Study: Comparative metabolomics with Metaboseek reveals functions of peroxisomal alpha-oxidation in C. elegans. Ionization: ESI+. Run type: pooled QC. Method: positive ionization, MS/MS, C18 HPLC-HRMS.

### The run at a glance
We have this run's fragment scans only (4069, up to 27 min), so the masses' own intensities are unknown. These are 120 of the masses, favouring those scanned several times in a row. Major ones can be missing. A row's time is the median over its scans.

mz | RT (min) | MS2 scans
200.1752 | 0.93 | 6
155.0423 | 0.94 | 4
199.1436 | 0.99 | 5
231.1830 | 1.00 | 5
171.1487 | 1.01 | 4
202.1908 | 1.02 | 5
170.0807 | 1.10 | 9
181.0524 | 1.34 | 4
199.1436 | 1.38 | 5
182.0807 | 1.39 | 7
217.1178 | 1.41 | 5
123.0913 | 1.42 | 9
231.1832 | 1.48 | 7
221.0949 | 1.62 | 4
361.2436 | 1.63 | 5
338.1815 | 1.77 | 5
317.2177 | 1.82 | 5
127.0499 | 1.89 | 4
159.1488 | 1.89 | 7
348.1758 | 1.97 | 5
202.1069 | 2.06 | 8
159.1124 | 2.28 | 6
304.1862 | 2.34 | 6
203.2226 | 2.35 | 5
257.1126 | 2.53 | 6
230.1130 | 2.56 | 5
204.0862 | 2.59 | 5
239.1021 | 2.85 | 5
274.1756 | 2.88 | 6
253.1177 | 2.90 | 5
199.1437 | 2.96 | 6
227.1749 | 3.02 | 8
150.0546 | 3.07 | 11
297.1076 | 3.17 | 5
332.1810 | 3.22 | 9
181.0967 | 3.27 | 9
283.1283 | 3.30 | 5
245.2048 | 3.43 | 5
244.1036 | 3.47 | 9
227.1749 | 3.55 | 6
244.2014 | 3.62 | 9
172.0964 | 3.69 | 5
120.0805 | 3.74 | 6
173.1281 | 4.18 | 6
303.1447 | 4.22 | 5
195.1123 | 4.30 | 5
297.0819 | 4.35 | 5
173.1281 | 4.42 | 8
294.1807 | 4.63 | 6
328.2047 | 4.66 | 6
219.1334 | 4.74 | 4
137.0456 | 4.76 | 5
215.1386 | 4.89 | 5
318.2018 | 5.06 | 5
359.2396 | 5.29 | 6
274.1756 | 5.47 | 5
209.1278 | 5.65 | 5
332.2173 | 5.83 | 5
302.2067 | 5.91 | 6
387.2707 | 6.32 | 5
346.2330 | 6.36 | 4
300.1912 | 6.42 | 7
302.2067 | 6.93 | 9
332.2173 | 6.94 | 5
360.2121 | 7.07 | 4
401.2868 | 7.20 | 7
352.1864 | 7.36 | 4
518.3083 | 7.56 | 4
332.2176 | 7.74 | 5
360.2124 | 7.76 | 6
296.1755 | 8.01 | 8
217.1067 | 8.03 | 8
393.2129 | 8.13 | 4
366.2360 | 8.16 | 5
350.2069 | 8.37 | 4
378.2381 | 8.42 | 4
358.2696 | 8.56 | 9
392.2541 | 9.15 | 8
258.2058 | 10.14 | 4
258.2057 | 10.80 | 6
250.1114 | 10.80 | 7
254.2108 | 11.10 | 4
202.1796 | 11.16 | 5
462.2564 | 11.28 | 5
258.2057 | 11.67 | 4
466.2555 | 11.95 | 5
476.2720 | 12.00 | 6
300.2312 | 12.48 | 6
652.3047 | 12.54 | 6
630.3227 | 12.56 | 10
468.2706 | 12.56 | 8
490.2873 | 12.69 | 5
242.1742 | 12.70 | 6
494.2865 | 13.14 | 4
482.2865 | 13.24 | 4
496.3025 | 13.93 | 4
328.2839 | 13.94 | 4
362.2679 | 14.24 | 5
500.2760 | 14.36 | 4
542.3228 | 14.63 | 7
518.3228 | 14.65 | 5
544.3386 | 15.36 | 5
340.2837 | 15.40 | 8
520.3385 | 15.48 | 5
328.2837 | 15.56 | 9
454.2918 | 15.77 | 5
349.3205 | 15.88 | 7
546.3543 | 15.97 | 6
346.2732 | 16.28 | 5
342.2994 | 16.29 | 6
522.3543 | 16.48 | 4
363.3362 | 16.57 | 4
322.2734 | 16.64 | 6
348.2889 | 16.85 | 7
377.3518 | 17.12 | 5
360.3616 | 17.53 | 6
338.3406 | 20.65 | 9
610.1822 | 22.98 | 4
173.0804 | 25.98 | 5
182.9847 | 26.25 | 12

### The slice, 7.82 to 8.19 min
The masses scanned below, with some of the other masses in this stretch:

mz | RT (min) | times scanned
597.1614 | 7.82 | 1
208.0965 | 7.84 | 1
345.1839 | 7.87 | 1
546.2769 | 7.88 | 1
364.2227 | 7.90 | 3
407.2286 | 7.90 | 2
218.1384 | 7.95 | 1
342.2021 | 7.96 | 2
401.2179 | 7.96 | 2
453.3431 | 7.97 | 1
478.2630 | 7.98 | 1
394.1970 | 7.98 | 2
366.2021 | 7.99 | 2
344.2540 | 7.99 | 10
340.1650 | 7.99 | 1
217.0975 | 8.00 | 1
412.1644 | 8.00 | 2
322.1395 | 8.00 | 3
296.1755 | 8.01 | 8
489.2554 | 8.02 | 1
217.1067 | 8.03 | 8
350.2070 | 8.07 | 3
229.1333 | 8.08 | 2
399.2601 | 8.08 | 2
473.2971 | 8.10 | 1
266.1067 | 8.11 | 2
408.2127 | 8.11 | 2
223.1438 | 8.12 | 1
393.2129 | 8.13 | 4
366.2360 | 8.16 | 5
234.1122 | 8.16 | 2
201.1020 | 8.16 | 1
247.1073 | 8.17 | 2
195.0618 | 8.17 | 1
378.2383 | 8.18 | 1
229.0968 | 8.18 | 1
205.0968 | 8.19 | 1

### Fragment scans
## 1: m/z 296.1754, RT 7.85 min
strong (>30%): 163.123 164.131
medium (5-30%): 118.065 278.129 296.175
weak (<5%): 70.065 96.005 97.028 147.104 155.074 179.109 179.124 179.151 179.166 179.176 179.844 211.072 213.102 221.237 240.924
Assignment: Ion C18H22N3O+; neutral C18H21N3O, RDBE 10; structure open.
Annotated peaks:
m/z 296.175 C18H22N3O+ precursor
m/z 164.131 C10H16N2+•
m/z 163.123 C10H15N2+
m/z 118.065 C8H8N+

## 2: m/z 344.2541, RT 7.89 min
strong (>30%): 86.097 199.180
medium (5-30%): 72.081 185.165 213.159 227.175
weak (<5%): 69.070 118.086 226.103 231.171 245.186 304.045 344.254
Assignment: Ion C17H34N3O4+, likely [M+H]+ of C17H33N3O4; structure open. Estimated probability 0.98.
Annotated peaks:
m/z 344.254 C17H34N3O4+ precursor
m/z 227.175 C12H23N2O2+
m/z 213.159 C11H21N2O2+
m/z 199.180 C11H23N2O+
m/z 185.165 C10H21N2O+
m/z 86.097 C5H12N+
m/z 72.081 C4H10N+
Candidates for C17H33N3O4 [M+H]+, with the chance of each:
Ile-Ile-Val, CCC(C)C(N)C(=O)NC(C(=O)NC(C(=O)O)C(C)C)C(C)CC: 0.18
Leu-Ile-Val, CCC(C)C(NC(=O)C(N)CC(C)C)C(=O)NC(C(=O)O)C(C)C: 0.07
Ile-Leu-Val, CCC(C)C(N)C(=O)NC(CC(C)C)C(=O)NC(C(=O)O)C(C)C: 0.07
Leu-Leu-Val, CC(C)CC(N)C(=O)NC(CC(C)C)C(=O)NC(C(=O)O)C(C)C: 0.05
none of these: 0.63

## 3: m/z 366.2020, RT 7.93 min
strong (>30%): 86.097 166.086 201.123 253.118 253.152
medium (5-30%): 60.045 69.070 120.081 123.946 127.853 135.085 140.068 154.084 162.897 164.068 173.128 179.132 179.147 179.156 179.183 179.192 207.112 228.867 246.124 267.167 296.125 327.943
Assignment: Ion C18H28N3O5+, likely [M+H]+ of C18H27N3O5; structure open. Estimated probability 0.94. Likely class: Polypeptides.
Annotated peaks:
m/z 253.118 C12H17N2O4+
m/z 246.124 C13H16N3O2+
m/z 207.112 C11H15N2O2+
m/z 201.123 C9H17N2O3+
m/z 173.128 C8H17N2O2+
m/z 166.086 C9H12NO2+
m/z 120.081 C8H10N+
m/z 86.097 C5H12N+
m/z 69.070 C5H9+
m/z 60.045 C2H6NO+
Candidates for C18H27N3O5 [M+H]+, with the chance of each:
Ile-Ser-Phe, CCC(C)C(N)C(=O)NC(CO)C(=O)NC(Cc1ccccc1)C(=O)O: 0.50
Leu-Ser-Phe, CC(C)CC(N)C(=O)NC(CO)C(=O)NC(Cc1ccccc1)C(=O)O: 0.12
none of these: 0.38

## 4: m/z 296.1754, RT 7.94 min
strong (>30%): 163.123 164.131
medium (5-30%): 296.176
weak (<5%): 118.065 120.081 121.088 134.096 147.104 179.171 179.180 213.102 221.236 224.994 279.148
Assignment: Formula only (level 4): C18H21N3O, [M+H]+.
Annotated peaks:
m/z 296.176 C18H22N3O+ precursor
m/z 164.131 C10H16N2+•
m/z 163.123 C10H15N2+
m/z 118.065 C8H8N+

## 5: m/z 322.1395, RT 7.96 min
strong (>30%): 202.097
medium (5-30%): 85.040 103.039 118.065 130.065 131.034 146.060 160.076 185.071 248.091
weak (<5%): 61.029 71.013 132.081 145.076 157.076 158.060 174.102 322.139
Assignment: Ion formula probably C15H20N3O5+. Estimated probability 0.51.
Annotated peaks:
m/z 322.139 C15H20N3O5+ precursor
m/z 248.091 C13H14NO4+ (loss of C2H6N2O)
m/z 202.097 C11H12N3O+
m/z 185.071 C11H9N2O+
m/z 174.102 C10H12N3+
m/z 160.076 C10H10NO+
m/z 158.060 C10H8NO+
m/z 146.060 C9H8NO+
m/z 131.034 C5H7O4+
m/z 130.065 C9H8N+
m/z 118.065 C8H8N+
m/z 103.039 C4H7O3+
m/z 85.040 C3H5N2O+

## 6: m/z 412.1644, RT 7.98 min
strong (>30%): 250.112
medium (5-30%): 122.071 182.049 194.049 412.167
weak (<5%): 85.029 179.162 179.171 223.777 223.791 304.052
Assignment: Ion C17H26N5O5S+, likely [M+H]+ of C17H25N5O5S; structure open. Estimated probability 0.88.
Annotated peaks:
m/z 412.167 C17H26N5O5S+ precursor
m/z 250.112 C11H16N5S+
m/z 194.049 C7H8N5S+
m/z 182.049 C6H8N5S+
m/z 122.071 C6H8N3+
Candidates for C17H25N5O5S [M+H]+, with the chance of each:
CSc1nc(NCC=C(C)C)c2ncn(C3OC(CO)C(O)C(O)C3O)c2n1 (in silico): 0.21
none of these: 0.79

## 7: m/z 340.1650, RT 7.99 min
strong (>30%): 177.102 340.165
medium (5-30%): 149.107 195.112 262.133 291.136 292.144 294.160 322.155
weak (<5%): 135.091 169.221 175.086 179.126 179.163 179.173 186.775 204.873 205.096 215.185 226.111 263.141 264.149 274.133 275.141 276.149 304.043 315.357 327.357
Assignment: Ion C19H22N3O3+, likely [M+H]+ of C19H21N3O3; structure open. Estimated probability 0.76.
Annotated peaks:
m/z 340.165 C19H22N3O3+ precursor
m/z 322.155 C19H20N3O2+ (loss of H2O)
m/z 294.160 C18H20N3O+ (loss of CH2O2)
m/z 292.144 C18H18N3O+ (loss of CH4O2)
m/z 291.136 C18H17N3O+•
m/z 276.149 C18H18N3+ (loss of CH2O2 + H2O)
m/z 274.133 C18H16N3+
m/z 264.149 C17H18N3+ (loss of C2H4O3)
m/z 262.133 C17H16N3+ (loss of C2H6O3)
m/z 205.096 C11H13N2O2+
m/z 195.112 C10H15N2O2+
m/z 177.102 C10H13N2O+
m/z 175.086 C10H11N2O+
m/z 149.107 C9H13N2+
m/z 135.091 C8H11N2+

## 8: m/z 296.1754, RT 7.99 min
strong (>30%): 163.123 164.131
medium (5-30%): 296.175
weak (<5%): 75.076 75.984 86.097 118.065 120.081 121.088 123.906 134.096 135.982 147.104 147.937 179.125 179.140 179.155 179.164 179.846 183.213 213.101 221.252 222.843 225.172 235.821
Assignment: Small ions: 163.123 C10H15N2+. Candidate ion formulas, none certain: C18H22N3O+, score 0.85. Top candidate: [M+H]+ of C18H21N3O. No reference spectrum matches.

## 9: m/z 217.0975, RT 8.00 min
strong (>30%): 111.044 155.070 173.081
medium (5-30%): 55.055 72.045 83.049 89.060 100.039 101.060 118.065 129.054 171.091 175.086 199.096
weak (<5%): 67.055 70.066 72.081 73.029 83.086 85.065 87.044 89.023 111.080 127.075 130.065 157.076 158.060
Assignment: Losses from the precursor: C2H2O to 175.086. Small ions: 171.091 C11H11N2+, 118.065 C8H8N+, 111.044 C6H7O2+, 101.060 C5H9O2+, 89.060 C4H9O2+, 83.049 C5H7O+. No formula scored well. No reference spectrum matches.

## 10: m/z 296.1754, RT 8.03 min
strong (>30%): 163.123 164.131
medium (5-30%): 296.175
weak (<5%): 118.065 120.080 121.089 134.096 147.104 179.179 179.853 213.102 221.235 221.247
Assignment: Level 4: C18H21N3O | [M+H]+.
Annotated peaks:
m/z 296.175 C18H22N3O+ precursor
m/z 164.131 C10H16N2+•
m/z 163.123 C10H15N2+

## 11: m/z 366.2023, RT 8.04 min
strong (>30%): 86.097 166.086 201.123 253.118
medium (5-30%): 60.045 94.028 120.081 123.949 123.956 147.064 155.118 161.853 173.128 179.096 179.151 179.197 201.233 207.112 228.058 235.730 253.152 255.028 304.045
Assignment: Ion C18H28N3O5+, likely [M+H]+ of C18H27N3O5; structure open. Estimated probability 0.95.
Annotated peaks:
m/z 253.118 C12H17N2O4+
m/z 207.112 C11H15N2O2+
m/z 201.123 C9H17N2O3+
m/z 173.128 C8H17N2O2+
m/z 166.086 C9H12NO2+
m/z 155.118 C8H15N2O+
m/z 120.081 C8H10N+
m/z 94.028 C5H4NO+
m/z 86.097 C5H12N+
m/z 60.045 C2H6NO+
Candidates for C18H27N3O5 [M+H]+, with the chance of each:
Ile-Ser-Phe, CCC(C)C(N)C(=O)NC(CO)C(=O)NC(Cc1ccccc1)C(=O)O: 0.50
Leu-Ser-Phe, CC(C)CC(N)C(=O)NC(CO)C(=O)NC(Cc1ccccc1)C(=O)O: 0.12
none of these: 0.38

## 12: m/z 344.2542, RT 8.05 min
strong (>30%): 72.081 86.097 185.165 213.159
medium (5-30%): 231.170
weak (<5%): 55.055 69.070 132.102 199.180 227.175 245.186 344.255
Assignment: Ion C17H34N3O4+, likely [M+H]+ of C17H33N3O4; structure open. Estimated probability 0.99.
Annotated peaks:
m/z 344.255 C17H34N3O4+ precursor
m/z 231.170 C11H23N2O3+
m/z 213.159 C11H21N2O2+
m/z 185.165 C10H21N2O+
m/z 86.097 C5H12N+
m/z 72.081 C4H10N+
Candidates for C17H33N3O4 [M+H]+, with the chance of each:
Val-Ile-Ile, CCC(C)C(NC(=O)C(NC(=O)C(N)C(C)C)C(C)CC)C(=O)O: 0.06
Val-Ile-Leu, CCC(C)C(NC(=O)C(N)C(C)C)C(=O)NC(CC(C)C)C(=O)O: 0.04
Val-Leu-Ile, CCC(C)C(NC(=O)C(CC(C)C)NC(=O)C(N)C(C)C)C(=O)O: 0.03
none of these: 0.87

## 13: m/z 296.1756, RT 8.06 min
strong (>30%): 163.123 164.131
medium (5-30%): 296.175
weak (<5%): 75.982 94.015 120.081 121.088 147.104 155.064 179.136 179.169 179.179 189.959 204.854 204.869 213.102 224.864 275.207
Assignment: Small ions: 163.123 C10H15N2+. Candidate ion formulas, none certain: C18H22N3O+, score 0.68. Top candidate: [M+H]+ of C18H21N3O. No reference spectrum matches.

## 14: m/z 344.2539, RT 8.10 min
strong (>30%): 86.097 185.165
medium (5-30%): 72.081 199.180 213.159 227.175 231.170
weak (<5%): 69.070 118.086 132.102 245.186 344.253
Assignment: Tentatively Val-Leu-Ile, CCC(C)C(NC(=O)C(CC(C)C)NC(=O)C(N)C(C)C)C(=O)O or a related isomer (C17H33N3O4, [M+H]+). Estimated probability 0.51.
Annotated peaks:
m/z 344.253 C17H34N3O4+ precursor
m/z 231.170 C11H23N2O3+
m/z 227.175 C12H23N2O2+
m/z 213.159 C11H21N2O2+
m/z 199.180 C11H23N2O+
m/z 185.165 C10H21N2O+
m/z 86.097 C5H12N+
m/z 72.081 C4H10N+

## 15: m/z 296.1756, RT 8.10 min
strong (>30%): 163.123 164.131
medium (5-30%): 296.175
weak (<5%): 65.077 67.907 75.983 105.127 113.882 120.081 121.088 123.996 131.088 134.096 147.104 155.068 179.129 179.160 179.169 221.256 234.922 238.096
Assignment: Small ions: 163.123 C10H15N2+. Candidate ion formulas, none certain: C18H22N3O+, score 0.39. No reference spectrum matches.

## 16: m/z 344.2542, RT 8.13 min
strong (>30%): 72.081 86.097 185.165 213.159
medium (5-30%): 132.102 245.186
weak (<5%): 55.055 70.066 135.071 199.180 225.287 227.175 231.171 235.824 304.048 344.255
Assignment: Ion C17H34N3O4+, likely [M+H]+ of C17H33N3O4; structure open. Estimated probability 0.99.
Annotated peaks:
m/z 344.255 C17H34N3O4+ precursor
m/z 245.186 C12H25N2O3+ (loss of C5H9NO)
m/z 213.159 C11H21N2O2+
m/z 185.165 C10H21N2O+
m/z 132.102 C6H14NO2+
m/z 86.097 C5H12N+
m/z 72.081 C4H10N+
m/z 55.055 C4H7+
Candidates for C17H33N3O4 [M+H]+, with the chance of each:
Val-Ile-Ile, CCC(C)C(NC(=O)C(NC(=O)C(N)C(C)C)C(C)CC)C(=O)O: 0.06
Val-Ile-Leu, CCC(C)C(NC(=O)C(N)C(C)C)C(=O)NC(CC(C)C)C(=O)O: 0.04
Val-Leu-Ile, CCC(C)C(NC(=O)C(CC(C)C)NC(=O)C(N)C(C)C)C(=O)O: 0.03
none of these: 0.87

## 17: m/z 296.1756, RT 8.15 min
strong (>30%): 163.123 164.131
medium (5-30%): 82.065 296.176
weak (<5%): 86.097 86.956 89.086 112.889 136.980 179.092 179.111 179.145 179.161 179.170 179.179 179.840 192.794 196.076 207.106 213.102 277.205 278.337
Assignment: Small ions: 163.123 C10H15N2+, 82.065 C5H8N+. Candidate ion formulas, none certain: C18H22N3O+, score 0.39. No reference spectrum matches.

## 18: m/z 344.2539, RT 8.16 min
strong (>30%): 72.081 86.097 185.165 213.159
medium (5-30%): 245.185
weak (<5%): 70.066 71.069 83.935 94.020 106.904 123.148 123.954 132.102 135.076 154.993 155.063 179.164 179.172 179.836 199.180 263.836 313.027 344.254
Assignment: Ion C17H34N3O4+, likely [M+H]+ of C17H33N3O4; structure open. Estimated probability 0.98.
Annotated peaks:
m/z 344.254 C17H34N3O4+ precursor
m/z 245.185 C12H25N2O3+ (loss of C5H9NO)
m/z 213.159 C11H21N2O2+
m/z 185.165 C10H21N2O+
m/z 132.102 C6H14NO2+
m/z 86.097 C5H12N+
m/z 72.081 C4H10N+
Candidates for C17H33N3O4 [M+H]+, with the chance of each:
Val-Ile-Ile, CCC(C)C(NC(=O)C(NC(=O)C(N)C(C)C)C(C)CC)C(=O)O: 0.06
Val-Ile-Leu, CCC(C)C(NC(=O)C(N)C(C)C)C(=O)NC(CC(C)C)C(=O)O: 0.04
Val-Leu-Ile, CCC(C)C(NC(=O)C(CC(C)C)NC(=O)C(N)C(C)C)C(=O)O: 0.03
none of these: 0.87

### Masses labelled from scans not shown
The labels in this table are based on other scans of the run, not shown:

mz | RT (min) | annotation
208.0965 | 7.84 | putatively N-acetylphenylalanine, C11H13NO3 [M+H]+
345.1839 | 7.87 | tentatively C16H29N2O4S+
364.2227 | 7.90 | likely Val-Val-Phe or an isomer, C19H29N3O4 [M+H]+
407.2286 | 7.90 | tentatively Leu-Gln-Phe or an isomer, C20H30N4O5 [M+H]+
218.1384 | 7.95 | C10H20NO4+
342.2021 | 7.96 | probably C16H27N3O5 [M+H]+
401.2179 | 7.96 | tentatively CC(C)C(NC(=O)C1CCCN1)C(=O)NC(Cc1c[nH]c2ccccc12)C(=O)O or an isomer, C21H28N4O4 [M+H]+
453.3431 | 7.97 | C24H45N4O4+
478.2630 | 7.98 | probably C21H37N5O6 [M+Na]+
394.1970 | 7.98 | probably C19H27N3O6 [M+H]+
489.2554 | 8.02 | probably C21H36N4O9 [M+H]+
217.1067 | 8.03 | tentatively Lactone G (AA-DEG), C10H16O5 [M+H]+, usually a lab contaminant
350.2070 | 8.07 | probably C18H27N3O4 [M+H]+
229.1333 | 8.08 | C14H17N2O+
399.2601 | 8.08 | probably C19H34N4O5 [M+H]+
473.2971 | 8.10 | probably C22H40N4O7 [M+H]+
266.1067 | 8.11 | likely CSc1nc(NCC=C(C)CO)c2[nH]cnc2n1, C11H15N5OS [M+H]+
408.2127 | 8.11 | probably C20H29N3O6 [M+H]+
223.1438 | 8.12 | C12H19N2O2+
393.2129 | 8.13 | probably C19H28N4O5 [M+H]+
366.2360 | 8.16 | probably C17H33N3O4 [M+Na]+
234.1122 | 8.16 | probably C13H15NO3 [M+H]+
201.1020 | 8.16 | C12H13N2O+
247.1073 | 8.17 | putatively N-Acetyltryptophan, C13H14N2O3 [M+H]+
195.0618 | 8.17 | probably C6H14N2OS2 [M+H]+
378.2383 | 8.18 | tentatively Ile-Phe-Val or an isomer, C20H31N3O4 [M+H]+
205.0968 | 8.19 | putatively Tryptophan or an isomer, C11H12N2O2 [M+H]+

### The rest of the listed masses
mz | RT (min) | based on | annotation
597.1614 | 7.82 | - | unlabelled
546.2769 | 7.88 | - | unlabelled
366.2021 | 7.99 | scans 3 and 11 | probably C18H27N3O5 [M+H]+
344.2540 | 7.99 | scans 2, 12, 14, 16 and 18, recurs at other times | tentatively Val-Leu-Ile or an isomer, C17H33N3O4 [M+H]+ (perhaps background, or a peak's tail)
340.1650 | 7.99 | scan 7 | probably C19H21N3O3 [M+H]+
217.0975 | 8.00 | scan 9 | unlabelled
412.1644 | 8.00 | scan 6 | probably C17H25N5O5S [M+H]+
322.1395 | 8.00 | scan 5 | tentatively C15H20N3O5+
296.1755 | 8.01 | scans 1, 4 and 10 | probably C18H21N3O [M+H]+
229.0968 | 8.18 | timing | probably [M+H-H2O]+ of the molecule that gives 247.1073 (putatively N-Acetyltryptophan)

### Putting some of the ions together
- At 8.17 min, 2 masses probably come from one molecule, putatively N-Acetyltryptophan (C13H14N2O3): 247.1073 [M+H]+ and 229.0968 [M+H-H2O]+.